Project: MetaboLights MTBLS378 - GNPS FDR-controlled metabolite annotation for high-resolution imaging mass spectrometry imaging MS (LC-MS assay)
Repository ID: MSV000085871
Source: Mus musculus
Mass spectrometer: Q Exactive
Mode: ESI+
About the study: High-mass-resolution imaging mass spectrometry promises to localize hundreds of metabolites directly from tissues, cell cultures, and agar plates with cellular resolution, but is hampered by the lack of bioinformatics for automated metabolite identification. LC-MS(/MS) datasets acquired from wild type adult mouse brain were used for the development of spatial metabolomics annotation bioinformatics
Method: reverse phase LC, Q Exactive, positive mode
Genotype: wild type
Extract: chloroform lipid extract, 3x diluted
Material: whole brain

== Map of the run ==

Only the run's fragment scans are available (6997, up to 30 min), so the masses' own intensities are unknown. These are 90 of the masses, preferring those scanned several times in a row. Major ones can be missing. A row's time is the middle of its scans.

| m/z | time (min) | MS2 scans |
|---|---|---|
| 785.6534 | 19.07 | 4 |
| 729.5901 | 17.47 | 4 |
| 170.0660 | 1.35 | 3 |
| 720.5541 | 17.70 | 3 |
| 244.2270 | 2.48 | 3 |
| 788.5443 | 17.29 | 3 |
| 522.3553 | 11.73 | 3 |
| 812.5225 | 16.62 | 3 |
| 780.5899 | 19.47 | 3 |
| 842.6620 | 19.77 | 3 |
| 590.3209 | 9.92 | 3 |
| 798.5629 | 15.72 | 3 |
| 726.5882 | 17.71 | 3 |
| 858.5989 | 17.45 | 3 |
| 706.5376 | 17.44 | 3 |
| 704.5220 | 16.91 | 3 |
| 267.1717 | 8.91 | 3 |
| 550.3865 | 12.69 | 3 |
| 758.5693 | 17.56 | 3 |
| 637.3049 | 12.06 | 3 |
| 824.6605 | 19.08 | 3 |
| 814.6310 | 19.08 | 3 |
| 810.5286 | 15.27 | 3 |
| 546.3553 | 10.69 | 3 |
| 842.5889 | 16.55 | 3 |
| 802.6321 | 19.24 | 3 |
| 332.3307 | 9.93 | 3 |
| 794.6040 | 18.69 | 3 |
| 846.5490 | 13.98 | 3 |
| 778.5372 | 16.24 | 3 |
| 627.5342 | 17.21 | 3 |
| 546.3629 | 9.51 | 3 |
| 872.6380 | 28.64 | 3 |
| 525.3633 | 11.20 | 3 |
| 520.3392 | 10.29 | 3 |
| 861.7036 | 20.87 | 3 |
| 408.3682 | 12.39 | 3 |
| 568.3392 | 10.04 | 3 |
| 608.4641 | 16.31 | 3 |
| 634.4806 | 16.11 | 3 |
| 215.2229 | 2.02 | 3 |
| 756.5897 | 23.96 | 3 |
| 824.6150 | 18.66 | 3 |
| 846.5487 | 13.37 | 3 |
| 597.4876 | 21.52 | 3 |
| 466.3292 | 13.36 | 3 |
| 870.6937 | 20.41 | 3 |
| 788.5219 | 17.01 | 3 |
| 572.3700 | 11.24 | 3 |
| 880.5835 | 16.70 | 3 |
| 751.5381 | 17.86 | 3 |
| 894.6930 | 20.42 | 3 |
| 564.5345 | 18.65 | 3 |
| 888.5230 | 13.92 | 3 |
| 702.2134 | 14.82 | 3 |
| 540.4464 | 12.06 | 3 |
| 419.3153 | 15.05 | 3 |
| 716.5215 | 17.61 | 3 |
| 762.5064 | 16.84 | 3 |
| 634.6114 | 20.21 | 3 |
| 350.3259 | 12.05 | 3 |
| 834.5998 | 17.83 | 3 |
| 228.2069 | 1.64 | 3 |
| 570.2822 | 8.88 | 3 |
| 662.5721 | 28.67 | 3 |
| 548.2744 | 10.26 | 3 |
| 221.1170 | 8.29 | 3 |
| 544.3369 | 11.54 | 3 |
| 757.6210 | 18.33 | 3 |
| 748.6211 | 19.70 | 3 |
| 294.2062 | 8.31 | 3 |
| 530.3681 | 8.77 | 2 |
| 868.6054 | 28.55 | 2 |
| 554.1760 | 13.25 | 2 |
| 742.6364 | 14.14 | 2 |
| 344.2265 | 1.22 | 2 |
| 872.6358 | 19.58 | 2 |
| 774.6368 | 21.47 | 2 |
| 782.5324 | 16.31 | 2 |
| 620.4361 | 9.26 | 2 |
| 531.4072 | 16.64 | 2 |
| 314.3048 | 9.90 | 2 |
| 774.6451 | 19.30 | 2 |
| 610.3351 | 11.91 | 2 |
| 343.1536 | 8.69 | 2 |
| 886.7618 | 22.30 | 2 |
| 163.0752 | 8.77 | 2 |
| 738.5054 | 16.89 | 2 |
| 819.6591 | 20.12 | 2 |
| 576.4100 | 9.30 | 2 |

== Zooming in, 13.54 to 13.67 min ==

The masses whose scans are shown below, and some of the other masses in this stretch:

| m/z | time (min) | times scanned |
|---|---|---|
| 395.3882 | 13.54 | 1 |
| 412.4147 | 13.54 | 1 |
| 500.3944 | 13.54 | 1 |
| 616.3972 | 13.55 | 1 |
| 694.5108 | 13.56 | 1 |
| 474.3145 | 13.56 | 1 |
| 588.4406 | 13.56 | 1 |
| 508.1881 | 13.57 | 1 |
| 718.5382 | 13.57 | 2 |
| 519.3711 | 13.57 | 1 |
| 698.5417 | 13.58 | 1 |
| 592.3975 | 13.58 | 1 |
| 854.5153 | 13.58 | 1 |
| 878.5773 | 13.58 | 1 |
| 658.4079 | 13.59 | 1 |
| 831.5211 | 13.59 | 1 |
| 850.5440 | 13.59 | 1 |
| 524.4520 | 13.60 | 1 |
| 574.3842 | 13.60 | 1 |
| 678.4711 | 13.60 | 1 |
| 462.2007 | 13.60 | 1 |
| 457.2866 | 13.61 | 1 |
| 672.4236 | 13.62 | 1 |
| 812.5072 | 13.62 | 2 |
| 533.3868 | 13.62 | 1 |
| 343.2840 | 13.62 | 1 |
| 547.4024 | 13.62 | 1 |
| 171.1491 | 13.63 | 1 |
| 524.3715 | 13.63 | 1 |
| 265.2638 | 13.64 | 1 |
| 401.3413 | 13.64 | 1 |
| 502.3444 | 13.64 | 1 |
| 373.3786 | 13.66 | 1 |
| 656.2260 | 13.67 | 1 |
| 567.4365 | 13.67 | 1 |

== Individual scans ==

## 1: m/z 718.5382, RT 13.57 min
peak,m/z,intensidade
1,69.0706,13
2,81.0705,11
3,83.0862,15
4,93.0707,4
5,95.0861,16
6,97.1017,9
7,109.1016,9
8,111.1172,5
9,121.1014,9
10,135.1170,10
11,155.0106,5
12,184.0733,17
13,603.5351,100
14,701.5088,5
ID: Composition C39H77NO8P+; not identified further. Class: Glycerophospholipids.
Peaks:
- m/z 69.0706 C5H9+
- m/z 81.0705 C6H9+
- m/z 83.0862 C6H11+
- m/z 93.0707 C7H9+
- m/z 95.0861 C7H11+
- m/z 97.1017 C7H13+
- m/z 109.1016 C8H13+
- m/z 111.1172 C8H15+
- m/z 121.1014 C9H13+
- m/z 135.1170 C10H15+
- m/z 155.0106 C3H8O5P+

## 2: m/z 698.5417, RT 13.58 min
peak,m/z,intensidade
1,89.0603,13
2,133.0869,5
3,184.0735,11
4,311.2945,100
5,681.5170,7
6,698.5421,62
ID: [M+NH4]+ of C36H72O11; probably CCCCCCCCCCCCCCCCCC(=O)OCCOCCOCCOCCOCCOCCOCCOCCOCCO or a near isomer. Class: Fatty Acyls.
Peaks:
- m/z 89.0603 C4H9O2+
- m/z 133.0869 C6H13O3+
- m/z 311.2945 C20H39O2+
- m/z 681.5170 C36H73O11+ loss of NH3
- m/z 698.5421 C36H76NO11+ precursor

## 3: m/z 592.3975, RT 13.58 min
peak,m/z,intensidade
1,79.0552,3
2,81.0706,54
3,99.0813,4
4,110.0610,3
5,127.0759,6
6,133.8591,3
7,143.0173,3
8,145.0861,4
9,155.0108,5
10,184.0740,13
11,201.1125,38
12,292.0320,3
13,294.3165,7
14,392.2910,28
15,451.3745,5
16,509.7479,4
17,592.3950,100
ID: Fragments with one fitting formula: 127.0759 C7H11O2+, 110.0610 C6H8NO+, 99.0813 C6H11O+, 81.0706 C6H9+, 79.0552 C6H7+. Formula: undetermined. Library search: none.

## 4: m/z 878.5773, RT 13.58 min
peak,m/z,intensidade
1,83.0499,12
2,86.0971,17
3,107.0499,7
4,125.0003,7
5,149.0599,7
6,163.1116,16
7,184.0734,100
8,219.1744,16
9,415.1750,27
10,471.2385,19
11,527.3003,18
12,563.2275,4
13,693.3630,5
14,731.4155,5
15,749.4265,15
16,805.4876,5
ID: Fragments with one fitting formula: 107.0499 C7H7O+, 86.0971 C5H12N+, 83.0499 C5H7O+. Formula: undetermined. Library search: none.

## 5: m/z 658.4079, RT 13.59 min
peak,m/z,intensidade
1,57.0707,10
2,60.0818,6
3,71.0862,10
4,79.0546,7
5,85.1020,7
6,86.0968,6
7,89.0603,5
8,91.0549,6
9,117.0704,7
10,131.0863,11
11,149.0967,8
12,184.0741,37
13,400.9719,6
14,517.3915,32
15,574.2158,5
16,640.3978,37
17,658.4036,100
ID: Losses from the precursor: C2H8NO4P to 517.3915. Formula candidates: C34H61NO9P+ 0.76; C39H57NNaO6+ 0.19. If right, neutral C34H60NO9P, [M+H]+. Assuming C34H61NO9P+: fragments: 640.3978 C34H59NO8P+, 517.3915 C32H53O5+, 149.0967 C10H13O+, 131.0863 C10H11+, 117.0704 C9H9+, 91.0549 C7H7+, 86.0968 C5H12N+, 85.1020 C6H13+, 79.0546 C6H7+, 71.0862 C5H11+, 60.0818 C3H10N+, 57.0707 C4H9+. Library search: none.

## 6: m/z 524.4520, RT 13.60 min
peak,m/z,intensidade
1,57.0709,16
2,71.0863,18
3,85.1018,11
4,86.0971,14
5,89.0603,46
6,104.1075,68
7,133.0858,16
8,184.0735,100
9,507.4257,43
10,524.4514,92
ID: Fragments with one fitting formula: 104.1075 C5H14NO+, 89.0603 C4H9O2+, 86.0971 C5H12N+, 85.1018 C6H13+, 71.0863 C5H11+. Commonly read as 104.1075 (choline), 89.0603 (polyethylene glycol unit), though other structures fit. Formula: undetermined. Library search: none.

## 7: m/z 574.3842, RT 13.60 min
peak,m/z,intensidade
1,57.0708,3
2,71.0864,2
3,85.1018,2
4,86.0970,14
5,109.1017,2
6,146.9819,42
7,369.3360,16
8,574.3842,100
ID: C28H58NNaO7P+; most likely C28H58NO7P as [M+Na]+. No structure assigned. Class: Glycerophospholipids.
Peaks:
- m/z 57.0708 C4H9+
- m/z 71.0864 C5H11+
- m/z 85.1018 C6H13+
- m/z 86.0970 C5H12N+
- m/z 109.1017 C8H13+
- m/z 146.9819 C2H5NaO4P+
- m/z 574.3842 C28H58NNaO7P+ precursor
Possible structures for C28H58NO7P [M+Na]+ (probability):
- CC(C)CCCCCCCCCCCCCC(C)CC(=O)OCC(O)COP(=O)([O-])OCC[N+](C)(C)C (0.25)
- CCCCCCCCCCCCCCCCOC(C)(C)C(COP(=O)([O-])OCC[N+](C)(C)C)OC(C)=O (0.08)
- other (0.67)

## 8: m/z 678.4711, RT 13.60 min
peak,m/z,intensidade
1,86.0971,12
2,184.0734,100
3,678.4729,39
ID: Composition C35H69NO9P+; not identified further. Class: Glycerophospholipids.
Peaks:
- m/z 86.0971 C5H12N+
- m/z 678.4729 C35H69NO9P+ precursor

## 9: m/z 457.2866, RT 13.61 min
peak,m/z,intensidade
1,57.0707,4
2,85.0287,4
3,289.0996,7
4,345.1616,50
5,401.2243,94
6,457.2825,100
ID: Formula candidates: C28H42O3P+ 0.20. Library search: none.

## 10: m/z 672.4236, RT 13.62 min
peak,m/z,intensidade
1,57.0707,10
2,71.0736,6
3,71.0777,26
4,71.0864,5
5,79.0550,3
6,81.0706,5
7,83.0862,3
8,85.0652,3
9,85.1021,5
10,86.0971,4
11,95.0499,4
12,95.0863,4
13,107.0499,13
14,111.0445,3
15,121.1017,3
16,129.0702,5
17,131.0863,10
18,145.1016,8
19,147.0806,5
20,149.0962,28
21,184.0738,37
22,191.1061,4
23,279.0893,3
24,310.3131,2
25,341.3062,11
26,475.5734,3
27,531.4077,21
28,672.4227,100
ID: Tentative composition C35H63NO9P+.
Peaks:
- m/z 57.0707 C4H9+
- m/z 71.0864 C5H11+
- m/z 79.0550 C6H7+
- m/z 81.0706 C6H9+
- m/z 83.0862 C6H11+
- m/z 85.0652 C5H9O+
- m/z 85.1021 C6H13+
- m/z 86.0971 C5H12N+
- m/z 95.0499 C6H7O+
- m/z 95.0863 C7H11+
- m/z 107.0499 C7H7O+
- m/z 111.0445 C6H7O2+
- m/z 121.1017 C9H13+
- m/z 129.0702 C10H9+
- m/z 131.0863 C10H11+
- m/z 145.1016 C11H13+
- m/z 147.0806 C10H11O+
- m/z 149.0962 C10H13O+
- m/z 341.3062 C21H41O3+
- m/z 531.4077 C33H55O5+
- m/z 672.4227 C35H63NO9P+ precursor

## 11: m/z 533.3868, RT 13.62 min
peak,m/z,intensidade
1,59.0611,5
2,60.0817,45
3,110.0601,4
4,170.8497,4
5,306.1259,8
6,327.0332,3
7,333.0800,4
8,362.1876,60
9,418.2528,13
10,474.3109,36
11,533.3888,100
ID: Fragments with one fitting formula: 60.0817 C3H10N+, 59.0611 C2H7N2+. Formula: undetermined. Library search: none.

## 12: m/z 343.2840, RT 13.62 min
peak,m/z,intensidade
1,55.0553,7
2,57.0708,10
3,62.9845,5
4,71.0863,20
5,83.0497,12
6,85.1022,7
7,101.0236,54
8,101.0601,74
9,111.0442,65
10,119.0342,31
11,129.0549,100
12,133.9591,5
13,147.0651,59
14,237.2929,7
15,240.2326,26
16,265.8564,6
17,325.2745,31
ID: C20H39O4+; most likely C20H38O4 as [M+H]+. No structure assigned. Class: Fatty Acyls.
Peaks:
- m/z 55.0553 C4H7+
- m/z 57.0708 C4H9+
- m/z 71.0863 C5H11+
- m/z 83.0497 C5H7O+
- m/z 85.1022 C6H13+
- m/z 101.0236 C4H5O3+
- m/z 101.0601 C5H9O2+
- m/z 111.0442 C6H7O2+
- m/z 119.0342 C4H7O4+
- m/z 129.0549 C6H9O3+
- m/z 147.0651 C6H11O4+
- m/z 325.2745 C20H37O3+ loss of H2O
Possible structures for C20H38O4 [M+H]+ (probability):
- 6-oxo-6-tetradecoxyhexanoic acid, CCCCCCCCCCCCCCOC(=O)CCCCC(=O)O (0.15)
- other (0.85)

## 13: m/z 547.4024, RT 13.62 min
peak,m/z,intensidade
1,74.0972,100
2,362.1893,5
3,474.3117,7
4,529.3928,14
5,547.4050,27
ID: Losses from the precursor: H2O to 529.3928. Fragments with one fitting formula: 74.0972 C4H12N+. Formula: undetermined. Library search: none.

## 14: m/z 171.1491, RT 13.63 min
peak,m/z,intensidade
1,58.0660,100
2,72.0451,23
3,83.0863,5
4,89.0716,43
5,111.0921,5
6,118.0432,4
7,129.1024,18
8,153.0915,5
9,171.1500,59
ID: Composition C9H19N2O+; not identified further.
Peaks:
- m/z 58.0660 C3H8N+
- m/z 72.0451 C3H6NO+ loss of C6H13N
- m/z 83.0863 C6H11+ loss of C3H8N2O
- m/z 89.0716 C3H9N2O+ loss of C6H10
- m/z 111.0921 C6H11N2+ loss of C3H8O
- m/z 129.1024 C6H13N2O+ loss of C3H6
- m/z 171.1500 C9H19N2O+ precursor

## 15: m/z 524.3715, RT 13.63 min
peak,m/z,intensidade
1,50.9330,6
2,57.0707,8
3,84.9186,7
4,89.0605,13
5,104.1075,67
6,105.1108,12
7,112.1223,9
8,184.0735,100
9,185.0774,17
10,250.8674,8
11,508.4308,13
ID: Fragments are those of a lysophosphatidylcholine. Mass fits LPC 18:0, C26H54NO7P, as [M+H]+. Branching and the place of the chain on the backbone are not determined.
Peaks:
- m/z 57.0707 C4H9+
- m/z 104.1075 C5H14NO+

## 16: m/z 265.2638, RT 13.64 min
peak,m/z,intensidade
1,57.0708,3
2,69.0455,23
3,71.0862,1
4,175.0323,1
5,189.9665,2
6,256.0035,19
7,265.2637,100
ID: Tentative composition C17H33N2+.
Peaks:
- m/z 57.0708 C4H9+
- m/z 69.0455 C3H5N2+
- m/z 71.0862 C5H11+
- m/z 265.2637 C17H33N2+ precursor
Possible structures (probability):
- 1-tetradecylimidazole, CCCCCCCCCCCCCCn1ccnc1 as [M+H]+ (0.27)
- 3-tetradecyl-1H-imidazol-3-ium, CCCCCCCCCCCCCC[n+]1cc[nH]c1 as [M]+ (0.05)
- 1-tetradecylpyrazole, CCCCCCCCCCCCCCn1cccn1 as [M+H]+ (0.03)
- other (0.65)

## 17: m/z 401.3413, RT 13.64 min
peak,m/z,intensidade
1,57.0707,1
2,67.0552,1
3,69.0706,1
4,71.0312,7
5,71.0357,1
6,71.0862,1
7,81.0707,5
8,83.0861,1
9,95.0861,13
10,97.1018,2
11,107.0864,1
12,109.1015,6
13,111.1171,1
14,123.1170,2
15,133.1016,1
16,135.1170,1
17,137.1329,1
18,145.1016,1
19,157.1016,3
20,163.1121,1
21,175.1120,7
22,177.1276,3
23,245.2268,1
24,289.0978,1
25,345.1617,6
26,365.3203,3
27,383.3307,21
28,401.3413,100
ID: C27H45O2+; most likely C27H44O2 as [M+H]+. No structure assigned. Class: Steroids and steroid derivatives.
Peaks:
- m/z 57.0707 C4H9+
- m/z 67.0552 C5H7+
- m/z 69.0706 C5H9+
- m/z 71.0862 C5H11+
- m/z 81.0707 C6H9+
- m/z 83.0861 C6H11+
- m/z 95.0861 C7H11+
- m/z 97.1018 C7H13+
- m/z 107.0864 C8H11+
- m/z 109.1015 C8H13+
- m/z 111.1171 C8H15+
- m/z 123.1170 C9H15+
- m/z 133.1016 C10H13+
- m/z 135.1170 C10H15+
- m/z 137.1329 C10H17+
- m/z 145.1016 C11H13+
- m/z 157.1016 C12H13+
- m/z 163.1121 C11H15O+
- m/z 175.1120 C12H15O+
- m/z 177.1276 C12H17O+
- m/z 245.2268 C18H29+
- m/z 365.3203 C27H41+ loss of 2 H2O
- m/z 401.3413 C27H45O2+ precursor
Possible structures for C27H44O2 [M+H]+ (probability):
- 7-Oxocholesterol, CC(C)CCCC(C)C1CCC2C3C(=O)C=C4CC(O)CCC4(C)C3CCC12C (0.27)
- 5.alpha.Cholest-7-ene-3.beta.ol-6-one, CC(C)CCCC(C)C1CCC2C3=CC(=O)C4CC(O)CCC4(C)C3CCC21C (0.10)
- alfacalcidol, C=C1C(=CC=C2CCCC3(C)C2CCC3C(C)CCCC(C)C)CC(O)CC1O (0.07)
- 7-Dehydrocholesterol 5,6-oxide, CC(C)CCCC(C)C1CCC2C3=CC4OC45CC(O)CCC5(C)C3CCC21C (0.06)
- CC(C)CCCC(C)C1CCC2C3C(C=O)=C4CC(O)CCC4(C)C3CCC12C (0.04)
- other (0.46)

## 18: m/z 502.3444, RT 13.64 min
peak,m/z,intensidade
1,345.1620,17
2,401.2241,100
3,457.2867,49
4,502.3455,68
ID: Formula candidates: C30H49NO3P+ 0.17. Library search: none.

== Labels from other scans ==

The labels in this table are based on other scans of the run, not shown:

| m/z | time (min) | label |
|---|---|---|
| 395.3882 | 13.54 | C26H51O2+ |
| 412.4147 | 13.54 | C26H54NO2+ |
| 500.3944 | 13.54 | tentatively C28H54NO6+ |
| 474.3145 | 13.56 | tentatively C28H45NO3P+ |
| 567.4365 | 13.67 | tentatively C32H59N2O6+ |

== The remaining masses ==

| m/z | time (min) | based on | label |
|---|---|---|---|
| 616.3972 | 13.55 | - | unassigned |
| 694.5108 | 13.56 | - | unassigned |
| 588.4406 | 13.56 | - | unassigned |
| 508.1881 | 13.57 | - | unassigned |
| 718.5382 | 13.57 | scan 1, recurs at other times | C39H77NO8P+ (perhaps background, or a peak's tail) |
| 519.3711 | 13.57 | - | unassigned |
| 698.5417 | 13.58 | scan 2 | likely CCCCCCCCCCCCCCCCCC(=O)OCCOCCOCCOCCOCCOCCOCCOCCOCCO or an isomer, C36H72O11 [M+NH4]+, usually a lab contaminant |
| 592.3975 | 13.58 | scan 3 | unassigned |
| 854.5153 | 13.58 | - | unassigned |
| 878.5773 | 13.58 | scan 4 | unassigned |
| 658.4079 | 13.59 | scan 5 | unassigned |
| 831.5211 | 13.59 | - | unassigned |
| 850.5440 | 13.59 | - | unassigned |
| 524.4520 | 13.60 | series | probably a PEG-type polymer or detergent, in a series 44.026 Da apart in neutral mass |
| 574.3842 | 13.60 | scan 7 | probably C28H58NO7P [M+Na]+ |
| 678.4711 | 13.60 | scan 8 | C35H69NO9P+ |
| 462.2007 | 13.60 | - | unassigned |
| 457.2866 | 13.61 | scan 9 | unassigned |
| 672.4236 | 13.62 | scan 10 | tentatively C35H63NO9P+ |
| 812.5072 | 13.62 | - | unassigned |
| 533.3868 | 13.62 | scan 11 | unassigned |
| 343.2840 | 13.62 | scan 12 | probably C20H38O4 [M+H]+ |
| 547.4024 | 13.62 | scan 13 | unassigned |
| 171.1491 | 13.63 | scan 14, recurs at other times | C9H19N2O+ (perhaps background, or a peak's tail) |
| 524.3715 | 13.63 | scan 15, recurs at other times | LPC 18:0, C26H54NO7P [M+H]+ (perhaps background, or a peak's tail) |
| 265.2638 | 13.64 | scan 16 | tentatively C17H33N2+ |
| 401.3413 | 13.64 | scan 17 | probably C27H44O2 [M+H]+ |
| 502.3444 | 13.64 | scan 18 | unassigned |
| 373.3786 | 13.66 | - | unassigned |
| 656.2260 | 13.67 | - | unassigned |